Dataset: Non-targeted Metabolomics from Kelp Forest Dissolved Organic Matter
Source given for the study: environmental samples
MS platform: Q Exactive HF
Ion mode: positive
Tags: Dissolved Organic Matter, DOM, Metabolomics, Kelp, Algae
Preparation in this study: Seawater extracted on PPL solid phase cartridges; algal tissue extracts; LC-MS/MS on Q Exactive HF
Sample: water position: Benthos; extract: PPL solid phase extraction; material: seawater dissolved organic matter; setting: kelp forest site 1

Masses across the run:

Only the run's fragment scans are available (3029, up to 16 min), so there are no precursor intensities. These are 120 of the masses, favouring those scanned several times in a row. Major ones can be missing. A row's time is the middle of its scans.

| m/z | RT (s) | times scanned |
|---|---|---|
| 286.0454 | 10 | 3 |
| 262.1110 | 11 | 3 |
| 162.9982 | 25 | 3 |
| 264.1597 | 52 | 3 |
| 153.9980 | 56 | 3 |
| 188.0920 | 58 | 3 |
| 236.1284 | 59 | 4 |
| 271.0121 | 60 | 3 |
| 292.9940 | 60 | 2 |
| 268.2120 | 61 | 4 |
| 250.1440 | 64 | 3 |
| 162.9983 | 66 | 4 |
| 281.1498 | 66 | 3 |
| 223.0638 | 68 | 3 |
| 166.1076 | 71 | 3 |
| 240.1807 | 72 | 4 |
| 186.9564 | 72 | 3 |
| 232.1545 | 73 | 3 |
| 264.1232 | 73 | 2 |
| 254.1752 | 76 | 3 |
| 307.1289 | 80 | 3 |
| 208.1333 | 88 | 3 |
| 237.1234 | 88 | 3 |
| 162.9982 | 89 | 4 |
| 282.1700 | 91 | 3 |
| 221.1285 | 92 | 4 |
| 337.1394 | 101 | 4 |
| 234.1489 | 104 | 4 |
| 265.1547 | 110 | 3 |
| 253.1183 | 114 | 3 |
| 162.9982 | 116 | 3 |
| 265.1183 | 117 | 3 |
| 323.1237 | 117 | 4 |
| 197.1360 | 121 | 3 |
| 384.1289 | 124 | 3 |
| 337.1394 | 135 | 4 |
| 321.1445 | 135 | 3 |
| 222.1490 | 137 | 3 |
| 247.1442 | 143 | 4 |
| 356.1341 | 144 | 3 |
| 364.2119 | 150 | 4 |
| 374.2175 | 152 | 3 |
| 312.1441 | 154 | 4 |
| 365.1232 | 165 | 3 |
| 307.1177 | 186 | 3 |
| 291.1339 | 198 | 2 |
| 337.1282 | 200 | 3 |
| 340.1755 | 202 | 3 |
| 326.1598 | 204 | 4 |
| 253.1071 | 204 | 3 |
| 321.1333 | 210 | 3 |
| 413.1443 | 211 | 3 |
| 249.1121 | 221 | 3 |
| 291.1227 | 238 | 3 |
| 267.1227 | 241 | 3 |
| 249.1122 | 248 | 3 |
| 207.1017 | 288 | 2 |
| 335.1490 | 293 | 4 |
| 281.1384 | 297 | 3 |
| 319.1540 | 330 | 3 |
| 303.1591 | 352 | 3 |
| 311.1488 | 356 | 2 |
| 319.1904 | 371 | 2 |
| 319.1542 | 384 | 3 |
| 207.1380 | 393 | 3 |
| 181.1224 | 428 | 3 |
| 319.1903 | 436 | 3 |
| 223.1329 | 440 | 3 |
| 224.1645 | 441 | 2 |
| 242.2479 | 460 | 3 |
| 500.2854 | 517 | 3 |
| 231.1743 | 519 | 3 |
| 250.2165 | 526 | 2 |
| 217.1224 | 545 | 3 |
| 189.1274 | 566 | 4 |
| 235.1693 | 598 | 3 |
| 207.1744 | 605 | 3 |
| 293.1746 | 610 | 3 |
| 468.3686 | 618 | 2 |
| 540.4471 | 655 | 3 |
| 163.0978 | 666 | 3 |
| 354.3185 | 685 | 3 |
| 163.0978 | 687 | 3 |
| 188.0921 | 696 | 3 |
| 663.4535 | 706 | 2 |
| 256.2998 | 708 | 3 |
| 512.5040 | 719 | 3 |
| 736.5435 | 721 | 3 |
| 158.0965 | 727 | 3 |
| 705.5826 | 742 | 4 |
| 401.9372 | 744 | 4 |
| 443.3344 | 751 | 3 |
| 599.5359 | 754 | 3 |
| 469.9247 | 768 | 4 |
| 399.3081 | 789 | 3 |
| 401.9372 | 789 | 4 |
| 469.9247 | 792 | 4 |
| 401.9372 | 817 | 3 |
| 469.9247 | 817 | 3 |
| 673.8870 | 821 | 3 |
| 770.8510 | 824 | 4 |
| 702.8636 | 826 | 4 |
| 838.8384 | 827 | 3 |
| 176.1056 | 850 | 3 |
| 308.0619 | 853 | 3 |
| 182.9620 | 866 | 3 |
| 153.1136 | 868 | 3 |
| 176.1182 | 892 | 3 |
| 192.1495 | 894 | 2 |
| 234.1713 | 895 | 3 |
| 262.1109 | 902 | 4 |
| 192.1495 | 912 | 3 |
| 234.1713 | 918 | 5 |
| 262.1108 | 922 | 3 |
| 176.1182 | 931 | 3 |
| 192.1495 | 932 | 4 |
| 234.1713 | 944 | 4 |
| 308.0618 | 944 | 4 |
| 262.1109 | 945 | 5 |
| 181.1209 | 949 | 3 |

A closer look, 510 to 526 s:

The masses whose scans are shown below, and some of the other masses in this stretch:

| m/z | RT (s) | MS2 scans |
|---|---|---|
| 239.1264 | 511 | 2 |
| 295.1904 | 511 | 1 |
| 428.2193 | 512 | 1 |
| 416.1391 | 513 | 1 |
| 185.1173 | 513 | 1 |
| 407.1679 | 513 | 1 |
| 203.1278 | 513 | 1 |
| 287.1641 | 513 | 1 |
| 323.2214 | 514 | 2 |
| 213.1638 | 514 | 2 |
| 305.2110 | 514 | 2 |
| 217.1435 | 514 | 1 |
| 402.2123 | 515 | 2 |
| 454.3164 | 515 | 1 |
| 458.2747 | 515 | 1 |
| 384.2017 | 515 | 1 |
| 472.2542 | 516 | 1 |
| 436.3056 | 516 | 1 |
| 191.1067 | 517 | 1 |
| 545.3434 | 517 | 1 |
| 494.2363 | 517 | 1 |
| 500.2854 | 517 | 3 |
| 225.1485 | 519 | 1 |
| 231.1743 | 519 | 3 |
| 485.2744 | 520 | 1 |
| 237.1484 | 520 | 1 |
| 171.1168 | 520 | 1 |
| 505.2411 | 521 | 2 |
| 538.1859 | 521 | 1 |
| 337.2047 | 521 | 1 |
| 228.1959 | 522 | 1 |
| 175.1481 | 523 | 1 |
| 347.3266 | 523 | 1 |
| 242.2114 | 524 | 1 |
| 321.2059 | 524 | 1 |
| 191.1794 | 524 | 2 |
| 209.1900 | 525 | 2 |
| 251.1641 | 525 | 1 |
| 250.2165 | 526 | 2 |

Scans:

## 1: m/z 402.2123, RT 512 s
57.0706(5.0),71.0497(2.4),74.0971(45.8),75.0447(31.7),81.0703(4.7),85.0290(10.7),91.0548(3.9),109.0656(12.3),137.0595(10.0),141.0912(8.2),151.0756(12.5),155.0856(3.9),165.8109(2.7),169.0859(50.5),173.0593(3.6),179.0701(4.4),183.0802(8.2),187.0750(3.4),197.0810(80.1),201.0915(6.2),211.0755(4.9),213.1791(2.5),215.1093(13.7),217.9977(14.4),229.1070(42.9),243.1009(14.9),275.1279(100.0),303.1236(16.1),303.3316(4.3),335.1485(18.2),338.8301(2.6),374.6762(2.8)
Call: The ion is C19H32NO8+. (p = 0.99).
Peaks:
57.0706 = C4H9+
75.0447 = C3H7O2+
81.0703 = C6H9+
85.0290 = C4H5O2+
109.0656 = C7H9O+
137.0595 = C8H9O2+
141.0912 = C8H13O2+
151.0756 = C9H11O2+
169.0859 = C9H13O3+
179.0701 = C10H11O3+
183.0802 = C13H11O+
197.0810 = C10H13O4+
201.0915 = C13H13O2+
211.0755 = C14H11O2+
229.1070 = C11H17O5+
275.1279 = C16H19O4+
303.1236 = C17H19O5+

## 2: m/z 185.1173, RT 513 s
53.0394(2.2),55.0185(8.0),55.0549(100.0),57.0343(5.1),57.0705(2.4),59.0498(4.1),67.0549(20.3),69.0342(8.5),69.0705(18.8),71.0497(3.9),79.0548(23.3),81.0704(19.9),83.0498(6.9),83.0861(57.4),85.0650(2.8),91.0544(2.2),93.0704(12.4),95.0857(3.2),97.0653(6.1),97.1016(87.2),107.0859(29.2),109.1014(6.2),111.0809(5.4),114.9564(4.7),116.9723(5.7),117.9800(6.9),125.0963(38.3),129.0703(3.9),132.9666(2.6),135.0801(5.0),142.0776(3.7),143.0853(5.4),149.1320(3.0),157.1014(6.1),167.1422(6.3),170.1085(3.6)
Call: The ion is C10H17O3+. (p = 1.00).
Peaks:
55.0185 = C3H3O+
55.0549 = C4H7+
57.0343 = C3H5O+
59.0498 = C3H7O+
67.0549 = C5H7+
69.0342 = C4H5O+
69.0705 = C5H9+
79.0548 = C6H7+
81.0704 = C6H9+
83.0498 = C5H7O+
83.0861 = C6H11+
93.0704 = C7H9+ (C3H8O3 lost)
97.0653 = C6H9O+ (C4H8O2 lost)
97.1016 = C7H13+ (C3H4O3 lost)
107.0859 = C8H11+ (C2H6O3 lost)
109.1014 = C8H13+ (C2H4O3 lost)
111.0809 = C7H11O+ (C3H6O2 lost)
125.0963 = C8H13O+ (C2H4O2 lost)
135.0801 = C9H11O+
Candidates for C10H18O4 [M+H-H2O]+, with the chance of each:
COC(=O)CCCCCCCC(=O)O 22%
Sebacic acid, O=C(O)CCCCCCCCC(=O)O 4%
none of these 74%

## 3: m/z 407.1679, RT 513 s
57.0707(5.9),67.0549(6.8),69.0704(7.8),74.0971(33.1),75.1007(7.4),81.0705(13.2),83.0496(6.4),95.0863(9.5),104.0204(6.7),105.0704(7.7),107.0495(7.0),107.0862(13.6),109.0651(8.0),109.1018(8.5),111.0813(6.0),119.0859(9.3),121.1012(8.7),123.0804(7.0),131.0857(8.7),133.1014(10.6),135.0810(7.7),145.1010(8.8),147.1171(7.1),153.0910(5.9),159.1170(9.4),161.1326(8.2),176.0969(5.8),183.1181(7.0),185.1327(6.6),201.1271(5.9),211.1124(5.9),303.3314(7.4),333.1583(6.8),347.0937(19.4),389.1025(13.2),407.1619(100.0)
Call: By mass alone: 161.1326 C12H17+, 159.1170 C12H15+, 147.1171 C11H15+, 135.0810 C9H11O+, 133.1014 C10H13+, 131.0857 C10H11+, 123.0804 C8H11O+, 121.1012 C9H13+, 119.0859 C9H11+, 109.1018 C8H13+, 109.0651 C7H9O+, 107.0862 C8H11+, 107.0495 C7H7O+, 105.0704 C8H9+, 83.0496 C5H7O+, 81.0705 C6H9+, 74.0971 C4H12N+, 69.0704 C5H9+.

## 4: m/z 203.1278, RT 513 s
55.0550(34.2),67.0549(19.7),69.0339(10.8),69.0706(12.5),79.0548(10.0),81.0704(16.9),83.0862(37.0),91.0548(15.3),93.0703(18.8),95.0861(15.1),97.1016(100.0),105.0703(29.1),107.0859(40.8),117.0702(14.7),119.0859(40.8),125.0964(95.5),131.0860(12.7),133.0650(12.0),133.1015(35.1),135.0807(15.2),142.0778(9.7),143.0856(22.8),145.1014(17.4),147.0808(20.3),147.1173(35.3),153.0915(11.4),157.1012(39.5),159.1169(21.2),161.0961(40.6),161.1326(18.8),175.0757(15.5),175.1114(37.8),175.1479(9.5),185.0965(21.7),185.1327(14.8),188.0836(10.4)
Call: Likely formula C10H18O4 ([M+H]+, ion C10H19O4+). (p = 0.96).
Peaks:
55.0550 = C4H7+
67.0549 = C5H7+
69.0339 = C4H5O+
69.0706 = C5H9+
79.0548 = C6H7+
81.0704 = C6H9+
83.0862 = C6H11+
91.0548 = C7H7+
93.0703 = C7H9+
95.0861 = C7H11+
97.1016 = C7H13+
105.0703 = C8H9+
107.0859 = C8H11+
117.0702 = C9H9+
119.0859 = C9H11+
125.0964 = C8H13O+ (C2H6O3 lost)
131.0860 = C10H11+
133.0650 = C9H9O+
135.0807 = C9H11O+
153.0915 = C9H13O2+
Candidates for C10H18O4 [M+H]+, with the chance of each:
COC(=O)CCCCCCCC(=O)O 9%
Sebacic acid, O=C(O)CCCCCCCCC(=O)O 9%
none of these 82%

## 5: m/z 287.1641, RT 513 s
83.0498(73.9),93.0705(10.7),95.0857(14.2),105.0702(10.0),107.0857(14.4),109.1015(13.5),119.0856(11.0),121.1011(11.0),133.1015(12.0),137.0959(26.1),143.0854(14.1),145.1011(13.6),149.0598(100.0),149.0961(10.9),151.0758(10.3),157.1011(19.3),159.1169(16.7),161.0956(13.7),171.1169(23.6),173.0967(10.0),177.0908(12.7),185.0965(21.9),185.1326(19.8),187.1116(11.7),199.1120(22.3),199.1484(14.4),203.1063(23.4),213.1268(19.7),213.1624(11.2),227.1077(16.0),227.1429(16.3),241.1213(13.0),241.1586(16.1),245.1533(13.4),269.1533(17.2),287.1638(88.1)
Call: The ion is C18H23O3+. (p = 1.00).
Peaks:
83.0498 = C5H7O+
93.0705 = C7H9+
95.0857 = C7H11+
105.0702 = C8H9+
107.0857 = C8H11+
109.1015 = C8H13+
119.0856 = C9H11+
121.1011 = C9H13+
133.1015 = C10H13+
137.0959 = C9H13O+
143.0854 = C11H11+
145.1011 = C11H13+
149.0598 = C9H9O2+
149.0961 = C10H13O+
151.0758 = C9H11O2+
157.1011 = C12H13+
159.1169 = C12H15+
161.0956 = C11H13O+
171.1169 = C13H15+
173.0967 = C12H13O+
177.0908 = C11H13O2+
185.0965 = C13H13O+
185.1326 = C14H17+
187.1116 = C13H15O+
199.1120 = C14H15O+ (C4H8O2 lost)
199.1484 = C15H19+ (C3H4O3 lost)
203.1063 = C13H15O2+ (C5H8O lost)
227.1077 = C15H15O2+ (C3H8O lost)
227.1429 = C16H19O+ (C2H4O2 lost)
241.1586 = C17H21O+ (CH2O2 lost)
245.1533 = C16H21O2+ (C2H2O lost)
269.1533 = C18H21O2+ (H2O lost)
287.1638 = precursor

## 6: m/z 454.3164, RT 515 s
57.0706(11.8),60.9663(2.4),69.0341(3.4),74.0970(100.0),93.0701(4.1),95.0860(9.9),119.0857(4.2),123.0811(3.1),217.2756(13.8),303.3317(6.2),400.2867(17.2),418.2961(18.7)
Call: The ion is C25H44NO6+. (p = 0.98).
Peaks:
57.0706 = C4H9+
74.0970 = C4H12N+
93.0701 = C7H9+
95.0860 = C7H11+
119.0857 = C9H11+
400.2867 = C25H38NO3+ (3 H2O lost)
418.2961 = C25H40NO4+ (2 H2O lost)

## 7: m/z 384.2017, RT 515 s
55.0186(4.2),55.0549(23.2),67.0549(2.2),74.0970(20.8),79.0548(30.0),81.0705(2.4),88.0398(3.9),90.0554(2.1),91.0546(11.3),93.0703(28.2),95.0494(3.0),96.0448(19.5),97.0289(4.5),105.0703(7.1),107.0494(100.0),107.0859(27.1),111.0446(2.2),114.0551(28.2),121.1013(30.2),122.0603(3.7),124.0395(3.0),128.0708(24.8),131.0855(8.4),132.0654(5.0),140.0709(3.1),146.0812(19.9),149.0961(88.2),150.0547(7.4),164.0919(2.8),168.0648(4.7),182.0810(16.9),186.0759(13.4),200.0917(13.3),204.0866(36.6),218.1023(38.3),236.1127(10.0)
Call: The ion is C19H30NO7+. (p = 0.97).
Peaks:
55.0186 = C3H3O+
55.0549 = C4H7+
74.0970 = C4H12N+
79.0548 = C6H7+
91.0546 = C7H7+
93.0703 = C7H9+
96.0448 = C5H6NO+
97.0289 = C5H5O2+
105.0703 = C8H9+
107.0494 = C7H7O+
107.0859 = C8H11+
114.0551 = C5H8NO2+
121.1013 = C9H13+
128.0708 = C6H10NO2+
131.0855 = C10H11+
132.0654 = C5H10NO3+
146.0812 = C6H12NO3+
149.0961 = C10H13O+
150.0547 = C8H8NO2+
182.0810 = C9H12NO3+
186.0759 = C8H12NO4+
200.0917 = C9H14NO4+
204.0866 = C8H14NO5+
218.1023 = C9H16NO5+
236.1127 = C9H18NO6+

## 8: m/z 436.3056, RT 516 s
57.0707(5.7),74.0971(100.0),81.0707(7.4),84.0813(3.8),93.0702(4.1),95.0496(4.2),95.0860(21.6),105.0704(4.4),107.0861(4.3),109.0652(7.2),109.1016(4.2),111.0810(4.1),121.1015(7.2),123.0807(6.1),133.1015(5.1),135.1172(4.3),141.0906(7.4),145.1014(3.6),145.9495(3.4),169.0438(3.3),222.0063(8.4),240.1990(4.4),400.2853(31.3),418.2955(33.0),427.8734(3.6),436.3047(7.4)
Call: The ion is C25H42NO5+. (p = 0.99).
Peaks:
57.0707 = C4H9+
74.0971 = C4H12N+
81.0707 = C6H9+
93.0702 = C7H9+
95.0496 = C6H7O+
95.0860 = C7H11+
105.0704 = C8H9+
107.0861 = C8H11+
109.0652 = C7H9O+
109.1016 = C8H13+
111.0810 = C7H11O+
121.1015 = C9H13+
123.0807 = C8H11O+
133.1015 = C10H13+
135.1172 = C10H15+
141.0906 = C8H13O2+
400.2853 = C25H38NO3+ (2 H2O lost)
418.2955 = C25H40NO4+ (H2O lost)
436.3047 = precursor

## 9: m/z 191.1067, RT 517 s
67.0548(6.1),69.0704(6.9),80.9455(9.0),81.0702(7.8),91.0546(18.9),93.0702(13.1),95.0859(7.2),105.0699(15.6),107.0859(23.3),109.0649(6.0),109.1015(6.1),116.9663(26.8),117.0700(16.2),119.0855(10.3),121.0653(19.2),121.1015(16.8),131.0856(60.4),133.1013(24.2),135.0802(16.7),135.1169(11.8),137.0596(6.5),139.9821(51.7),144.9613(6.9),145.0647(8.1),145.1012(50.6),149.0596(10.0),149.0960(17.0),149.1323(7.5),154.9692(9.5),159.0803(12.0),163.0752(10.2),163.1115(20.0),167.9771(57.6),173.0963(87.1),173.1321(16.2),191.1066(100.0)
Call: The ion is C12H15O2+. (p = 1.00).
Peaks:
67.0548 = C5H7+
69.0704 = C5H9+
81.0702 = C6H9+
91.0546 = C7H7+
93.0702 = C7H9+ (C5H6O2 lost)
95.0859 = C7H11+ (C5H4O2 lost)
105.0699 = C8H9+ (C4H6O2 lost)
107.0859 = C8H11+ (C4H4O2 lost)
109.0649 = C7H9O+ (C5H6O lost)
109.1015 = C8H13+ (C4H2O2 lost)
117.0700 = C9H9+ (C3H6O2 lost)
119.0855 = C9H11+ (C3H4O2 lost)
121.0653 = C8H9O+ (C4H6O lost)
121.1015 = C9H13+ (C3H2O2 lost)
131.0856 = C10H11+ (C2H4O2 lost)
133.1013 = C10H13+ (C2H2O2 lost)
135.0802 = C9H11O+ (C3H4O lost)
135.1169 = C10H15+ (C2O2 lost)
137.0596 = C8H9O2+ (C4H6 lost)
145.0647 = C10H9O+ (C2H6O lost)
145.1012 = C11H13+ (CH2O2 lost)
149.0596 = C9H9O2+ (C3H6 lost)
149.0960 = C10H13O+ (C2H2O lost)
159.0803 = C11H11O+ (CH4O lost)
163.0752 = C10H11O2+ (C2H4 lost)
163.1115 = C11H15O+ (CO lost)
173.0963 = C12H13O+ (H2O lost)
191.1066 = precursor

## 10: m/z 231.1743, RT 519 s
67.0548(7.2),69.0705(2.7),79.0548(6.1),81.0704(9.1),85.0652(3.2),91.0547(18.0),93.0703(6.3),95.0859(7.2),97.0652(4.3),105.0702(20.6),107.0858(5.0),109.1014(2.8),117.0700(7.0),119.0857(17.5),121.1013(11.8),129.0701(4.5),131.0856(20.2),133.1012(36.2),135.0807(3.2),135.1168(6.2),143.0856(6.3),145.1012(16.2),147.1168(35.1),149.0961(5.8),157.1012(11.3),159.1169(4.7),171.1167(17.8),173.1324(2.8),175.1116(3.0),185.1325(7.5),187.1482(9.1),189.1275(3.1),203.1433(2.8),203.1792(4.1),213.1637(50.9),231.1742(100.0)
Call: Level 3: related to the [M+H-2H2O]+ ion of 5-hydroxyculmorin, CC1(C)C(O)CCC2(C)C3C(O)CC2(C)C(O)C31, with +C (+12.0000 Da). That gives C16H23O+. The scaffold is a hypothesis.
Peaks:
67.0548 = C5H7+
69.0705 = C5H9+
79.0548 = C6H7+
81.0704 = C6H9+
85.0652 = C5H9O+
91.0547 = C7H7+
93.0703 = C7H9+
95.0859 = C7H11+
97.0652 = C6H9O+
105.0702 = C8H9+
107.0858 = C8H11+
109.1014 = C8H13+
117.0700 = C9H9+
119.0857 = C9H11+
121.1013 = C9H13+
129.0701 = C10H9+
131.0856 = C10H11+
133.1012 = C10H13+ (C6H10O lost)
135.0807 = C9H11O+ (C7H12 lost)
135.1168 = C10H15+ (C6H8O lost)
143.0856 = C11H11+ (C5H12O lost)
145.1012 = C11H13+ (C5H10O lost)
147.1168 = C11H15+ (C5H8O lost)
149.0961 = C10H13O+ (C6H10 lost)
157.1012 = C12H13+ (C4H10O lost)
159.1169 = C12H15+ (C4H8O lost)
171.1167 = C13H15+ (C3H8O lost)
173.1324 = C13H17+ (C3H6O lost)
175.1116 = C12H15O+ (C4H8 lost)
185.1325 = C14H17+ (C2H6O lost)
187.1482 = C14H19+ (C2H4O lost)
189.1275 = C13H17O+ (C3H6 lost)
203.1792 = C15H23+ (CO lost)
213.1637 = C16H21+ (H2O lost)
231.1742 = precursor

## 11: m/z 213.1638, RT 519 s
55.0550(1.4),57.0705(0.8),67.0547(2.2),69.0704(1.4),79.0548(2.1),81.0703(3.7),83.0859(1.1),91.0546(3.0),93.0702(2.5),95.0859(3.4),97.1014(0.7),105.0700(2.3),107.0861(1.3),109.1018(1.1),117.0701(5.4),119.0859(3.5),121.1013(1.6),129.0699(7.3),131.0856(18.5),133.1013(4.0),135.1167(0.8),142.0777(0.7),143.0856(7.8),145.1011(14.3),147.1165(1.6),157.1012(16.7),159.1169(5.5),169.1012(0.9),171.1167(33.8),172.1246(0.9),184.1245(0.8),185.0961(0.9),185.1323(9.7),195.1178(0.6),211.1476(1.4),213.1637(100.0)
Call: The ion is C16H21+. (p = 1.00).
Peaks:
55.0550 = C4H7+
67.0547 = C5H7+
69.0704 = C5H9+
79.0548 = C6H7+
81.0703 = C6H9+
91.0546 = C7H7+
93.0702 = C7H9+
95.0859 = C7H11+
105.0700 = C8H9+
117.0701 = C9H9+ (C7H12 lost)
119.0859 = C9H11+ (C7H10 lost)
121.1013 = C9H13+ (C7H8 lost)
129.0699 = C10H9+ (C6H12 lost)
131.0856 = C10H11+ (C6H10 lost)
133.1013 = C10H13+ (C6H8 lost)
143.0856 = C11H11+ (C5H10 lost)
145.1011 = C11H13+ (C5H8 lost)
147.1165 = C11H15+ (C5H6 lost)
157.1012 = C12H13+ (C4H8 lost)
159.1169 = C12H15+ (C4H6 lost)
171.1167 = C13H15+ (C3H6 lost)
185.1323 = C14H17+ (C2H4 lost)
213.1637 = precursor

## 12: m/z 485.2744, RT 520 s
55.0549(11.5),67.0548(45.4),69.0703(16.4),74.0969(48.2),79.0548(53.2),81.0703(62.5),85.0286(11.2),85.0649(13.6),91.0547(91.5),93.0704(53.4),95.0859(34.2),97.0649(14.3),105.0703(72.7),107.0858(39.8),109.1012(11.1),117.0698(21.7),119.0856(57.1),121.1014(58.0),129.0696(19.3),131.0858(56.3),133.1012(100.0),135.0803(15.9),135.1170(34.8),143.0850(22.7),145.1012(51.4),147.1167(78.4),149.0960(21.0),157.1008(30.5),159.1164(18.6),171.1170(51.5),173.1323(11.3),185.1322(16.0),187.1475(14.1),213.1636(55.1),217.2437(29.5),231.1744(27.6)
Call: A weak lead: MGMG 16:4, C25H40O9, [M+H]+. (p = 0.59).
Peaks:
55.0549 = C4H7+
67.0548 = C5H7+
69.0703 = C5H9+
79.0548 = C6H7+
81.0703 = C6H9+
85.0286 = C4H5O2+
85.0649 = C5H9O+
91.0547 = C7H7+
93.0704 = C7H9+
95.0859 = C7H11+
97.0649 = C6H9O+
105.0703 = C8H9+
107.0858 = C8H11+
109.1012 = C8H13+
117.0698 = C9H9+
119.0856 = C9H11+
121.1014 = C9H13+
129.0696 = C10H9+
131.0858 = C10H11+
133.1012 = C10H13+
135.0803 = C9H11O+
135.1170 = C10H15+
143.0850 = C11H11+
145.1012 = C11H13+
147.1167 = C11H15+
149.0960 = C10H13O+
157.1008 = C12H13+
159.1164 = C12H15+
171.1170 = C13H15+
173.1323 = C13H17+
185.1322 = C14H17+
213.1636 = C16H21+
231.1744 = C16H23O+

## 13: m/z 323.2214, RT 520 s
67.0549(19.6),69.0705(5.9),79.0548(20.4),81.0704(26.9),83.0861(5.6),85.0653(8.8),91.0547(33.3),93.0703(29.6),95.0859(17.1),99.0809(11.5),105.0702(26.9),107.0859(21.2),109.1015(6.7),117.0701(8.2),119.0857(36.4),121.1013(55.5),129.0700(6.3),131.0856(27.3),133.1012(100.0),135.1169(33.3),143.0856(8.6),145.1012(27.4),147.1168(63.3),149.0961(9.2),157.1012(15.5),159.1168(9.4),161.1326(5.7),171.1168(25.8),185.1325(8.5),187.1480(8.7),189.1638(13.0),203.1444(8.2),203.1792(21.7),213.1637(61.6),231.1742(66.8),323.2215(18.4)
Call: The ion is C19H31O4+. (p = 1.00).
Peaks:
67.0549 = C5H7+
69.0705 = C5H9+
79.0548 = C6H7+
81.0704 = C6H9+
83.0861 = C6H11+
85.0653 = C5H9O+
91.0547 = C7H7+
93.0703 = C7H9+
95.0859 = C7H11+
99.0809 = C6H11O+
105.0702 = C8H9+
107.0859 = C8H11+
109.1015 = C8H13+
117.0701 = C9H9+
119.0857 = C9H11+
121.1013 = C9H13+
129.0700 = C10H9+
131.0856 = C10H11+
133.1012 = C10H13+
135.1169 = C10H15+
143.0856 = C11H11+
145.1012 = C11H13+
147.1168 = C11H15+
149.0961 = C10H13O+
157.1012 = C12H13+
159.1168 = C12H15+
161.1326 = C12H17+
171.1168 = C13H15+
187.1480 = C14H19+
189.1638 = C14H21+
203.1444 = C14H19O+
203.1792 = C15H23+
213.1637 = C16H21+
231.1742 = C16H23O+ (C3H8O3 lost)
323.2215 = precursor

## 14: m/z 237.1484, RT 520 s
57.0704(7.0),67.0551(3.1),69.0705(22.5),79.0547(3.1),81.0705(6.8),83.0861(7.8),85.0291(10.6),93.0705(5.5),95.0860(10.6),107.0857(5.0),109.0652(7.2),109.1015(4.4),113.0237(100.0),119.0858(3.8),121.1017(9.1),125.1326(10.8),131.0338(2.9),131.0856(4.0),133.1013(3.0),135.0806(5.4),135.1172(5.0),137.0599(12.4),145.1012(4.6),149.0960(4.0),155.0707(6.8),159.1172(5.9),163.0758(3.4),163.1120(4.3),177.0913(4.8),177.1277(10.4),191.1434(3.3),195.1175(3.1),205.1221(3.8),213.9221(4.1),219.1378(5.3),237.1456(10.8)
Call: The ion is C14H21O3+. (p = 1.00).
Peaks:
57.0704 = C4H9+
69.0705 = C5H9+
81.0705 = C6H9+
83.0861 = C6H11+
85.0291 = C4H5O2+
93.0705 = C7H9+
95.0860 = C7H11+
107.0857 = C8H11+
109.0652 = C7H9O+
109.1015 = C8H13+
113.0237 = C5H5O3+
121.1017 = C9H13+
125.1326 = C9H17+
135.0806 = C9H11O+
135.1172 = C10H15+
137.0599 = C8H9O2+
145.1012 = C11H13+ (C3H8O3 lost)
155.0707 = C8H11O3+ (C6H10 lost)
159.1172 = C12H15+ (C2H6O3 lost)
163.1120 = C11H15O+ (C3H6O2 lost)
177.0913 = C11H13O2+ (C3H8O lost)
177.1277 = C12H17O+ (C2H4O2 lost)
219.1378 = C14H19O2+ (H2O lost)

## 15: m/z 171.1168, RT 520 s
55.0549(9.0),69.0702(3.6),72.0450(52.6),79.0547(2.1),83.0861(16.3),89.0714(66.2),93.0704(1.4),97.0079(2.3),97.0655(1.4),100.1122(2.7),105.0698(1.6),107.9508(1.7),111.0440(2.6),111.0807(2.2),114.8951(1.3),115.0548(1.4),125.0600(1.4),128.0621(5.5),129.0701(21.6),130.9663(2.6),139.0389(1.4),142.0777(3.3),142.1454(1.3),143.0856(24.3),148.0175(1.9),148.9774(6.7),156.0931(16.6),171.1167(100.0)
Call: The ion is C13H15+. May be an in-source fragment.

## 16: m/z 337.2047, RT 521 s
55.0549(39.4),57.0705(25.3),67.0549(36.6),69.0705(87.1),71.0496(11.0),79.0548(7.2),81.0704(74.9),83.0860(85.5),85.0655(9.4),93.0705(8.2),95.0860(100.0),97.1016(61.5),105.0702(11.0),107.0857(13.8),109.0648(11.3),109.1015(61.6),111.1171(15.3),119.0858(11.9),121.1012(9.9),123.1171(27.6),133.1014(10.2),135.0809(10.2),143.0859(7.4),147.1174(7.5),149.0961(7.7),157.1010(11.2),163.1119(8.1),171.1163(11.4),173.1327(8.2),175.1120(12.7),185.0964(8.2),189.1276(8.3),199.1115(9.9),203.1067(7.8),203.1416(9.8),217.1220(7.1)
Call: Formula candidates: C16H33O5S+, score 0.11. By mass alone: 173.1327 C13H17+, 163.1119 C11H15O+, 149.0961 C10H13O+, 147.1174 C11H15+, 143.0859 C11H11+, 135.0809 C9H11O+, 133.1014 C10H13+, 123.1171 C9H15+, 121.1012 C9H13+, 119.0858 C9H11+, 111.1171 C8H15+, 109.1015 C8H13+, 109.0648 C7H9O+, 107.0857 C8H11+, 105.0702 C8H9+, 97.1016 C7H13+, 95.0860 C7H11+, 93.0705 C7H9+, 83.0860 C6H11+, 81.0704 C6H9+, 79.0548 C6H7+, 71.0496 C4H7O+, 69.0705 C5H9+.

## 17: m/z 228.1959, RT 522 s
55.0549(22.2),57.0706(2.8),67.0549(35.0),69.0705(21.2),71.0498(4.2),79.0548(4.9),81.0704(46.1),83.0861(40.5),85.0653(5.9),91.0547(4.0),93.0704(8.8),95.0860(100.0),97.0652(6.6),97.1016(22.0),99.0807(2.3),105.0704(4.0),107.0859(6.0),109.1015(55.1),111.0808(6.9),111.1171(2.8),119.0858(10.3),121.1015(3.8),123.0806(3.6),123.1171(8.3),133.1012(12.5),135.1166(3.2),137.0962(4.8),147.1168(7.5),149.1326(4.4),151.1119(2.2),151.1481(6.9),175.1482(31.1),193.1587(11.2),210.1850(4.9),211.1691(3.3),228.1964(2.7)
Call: The ion is C13H26NO2+. (p = 1.00). Likely class: Fatty Acyls.
Peaks:
55.0549 = C4H7+
67.0549 = C5H7+
69.0705 = C5H9+
71.0498 = C4H7O+
79.0548 = C6H7+
81.0704 = C6H9+
83.0861 = C6H11+
85.0653 = C5H9O+
93.0704 = C7H9+
95.0860 = C7H11+
97.0652 = C6H9O+
97.1016 = C7H13+
105.0704 = C8H9+
107.0859 = C8H11+
109.1015 = C8H13+
111.0808 = C7H11O+
119.0858 = C9H11+
123.1171 = C9H15+
133.1012 = C10H13+
147.1168 = C11H15+
149.1326 = C11H17+
151.1481 = C11H19+ (C2H7NO2 lost)
175.1482 = C13H19+ (2 H2O + NH3 lost)
193.1587 = C13H21O+ (H2O + NH3 lost)
210.1850 = C13H24NO+ (H2O lost)
228.1964 = precursor

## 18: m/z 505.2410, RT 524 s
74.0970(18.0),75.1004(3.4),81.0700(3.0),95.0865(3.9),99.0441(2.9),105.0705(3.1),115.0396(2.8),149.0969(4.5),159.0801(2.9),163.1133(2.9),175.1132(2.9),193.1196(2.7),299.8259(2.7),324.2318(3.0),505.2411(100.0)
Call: By mass alone: 149.0969 C10H13O+, 115.0396 C5H7O3+, 105.0705 C8H9+, 99.0441 C5H7O2+, 81.0700 C6H9+, 74.0970 C4H12N+.

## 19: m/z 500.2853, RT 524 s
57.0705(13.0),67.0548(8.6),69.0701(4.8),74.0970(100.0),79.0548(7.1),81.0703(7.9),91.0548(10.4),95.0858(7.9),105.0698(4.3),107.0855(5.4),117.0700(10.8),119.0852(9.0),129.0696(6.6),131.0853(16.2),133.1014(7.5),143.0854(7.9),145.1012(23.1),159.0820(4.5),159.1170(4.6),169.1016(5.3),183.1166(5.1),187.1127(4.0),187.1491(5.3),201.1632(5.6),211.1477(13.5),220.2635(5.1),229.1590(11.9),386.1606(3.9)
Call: Formula only (level 4): ion C24H37F3N5O3+; adduct uncertain.
Peaks:
57.0705 = C4H9+
67.0548 = C5H7+
69.0701 = C5H9+
74.0970 = C4H12N+
81.0703 = C6H9+
95.0858 = C7H11+
105.0698 = C8H9+
107.0855 = C8H11+
117.0700 = C9H9+
119.0852 = C9H11+
129.0696 = C10H9+
131.0853 = C10H11+
133.1014 = C10H13+
143.0854 = C11H11+
145.1012 = C11H13+
159.0820 = C8H12FO2+
159.1170 = C12H15+
169.1016 = C13H13+
183.1166 = C14H15+
211.1477 = C16H19+
229.1590 = C16H21O+

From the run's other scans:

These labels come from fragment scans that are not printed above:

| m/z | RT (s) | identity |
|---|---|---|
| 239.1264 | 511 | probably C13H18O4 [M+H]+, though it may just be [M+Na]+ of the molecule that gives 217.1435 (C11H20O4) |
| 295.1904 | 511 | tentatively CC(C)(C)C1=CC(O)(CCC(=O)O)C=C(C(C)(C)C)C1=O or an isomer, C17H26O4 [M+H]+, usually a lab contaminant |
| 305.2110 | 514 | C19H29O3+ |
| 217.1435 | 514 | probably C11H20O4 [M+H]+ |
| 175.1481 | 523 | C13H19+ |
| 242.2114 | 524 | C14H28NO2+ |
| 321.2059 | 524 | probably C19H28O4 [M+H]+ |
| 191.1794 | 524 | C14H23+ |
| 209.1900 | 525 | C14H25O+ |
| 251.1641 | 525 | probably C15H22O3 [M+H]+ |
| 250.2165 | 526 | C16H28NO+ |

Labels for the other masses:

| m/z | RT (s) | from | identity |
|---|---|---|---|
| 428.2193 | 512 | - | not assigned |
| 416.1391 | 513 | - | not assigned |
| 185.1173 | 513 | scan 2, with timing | probably [M+H-H2O]+ of the molecule that gives 203.1278 (C10H18O4) |
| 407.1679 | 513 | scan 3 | not assigned |
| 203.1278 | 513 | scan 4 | probably C10H18O4 [M+H]+ |
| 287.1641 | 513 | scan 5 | C18H23O3+ |
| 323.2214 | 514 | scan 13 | C19H31O4+ |
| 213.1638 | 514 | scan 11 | C16H21+ |
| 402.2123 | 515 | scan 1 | C19H32NO8+ |
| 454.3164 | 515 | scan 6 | C25H44NO6+ |
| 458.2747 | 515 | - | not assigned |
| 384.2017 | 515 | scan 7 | C19H30NO7+ |
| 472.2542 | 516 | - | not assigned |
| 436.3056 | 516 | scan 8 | C25H42NO5+ |
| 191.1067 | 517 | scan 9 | C12H15O2+ |
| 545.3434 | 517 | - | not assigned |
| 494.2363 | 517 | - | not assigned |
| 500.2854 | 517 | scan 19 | C24H37F3N5O3+ |
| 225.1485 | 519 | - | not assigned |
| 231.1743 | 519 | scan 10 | C16H23O+ |
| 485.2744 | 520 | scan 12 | tentatively MGMG 16:4, C25H40O9 [M+H]+ |
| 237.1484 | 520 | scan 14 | C14H21O3+ |
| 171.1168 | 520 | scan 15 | probably C13H15+ |
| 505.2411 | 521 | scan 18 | not assigned |
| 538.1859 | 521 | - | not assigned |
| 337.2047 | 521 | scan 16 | not assigned |
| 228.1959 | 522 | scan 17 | C13H26NO2+ |
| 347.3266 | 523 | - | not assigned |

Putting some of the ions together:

- At 513 s, 2 masses probably come from one molecule, C10H18O4: 203.1278 [M+H]+ and 185.1173 [M+H-H2O]+.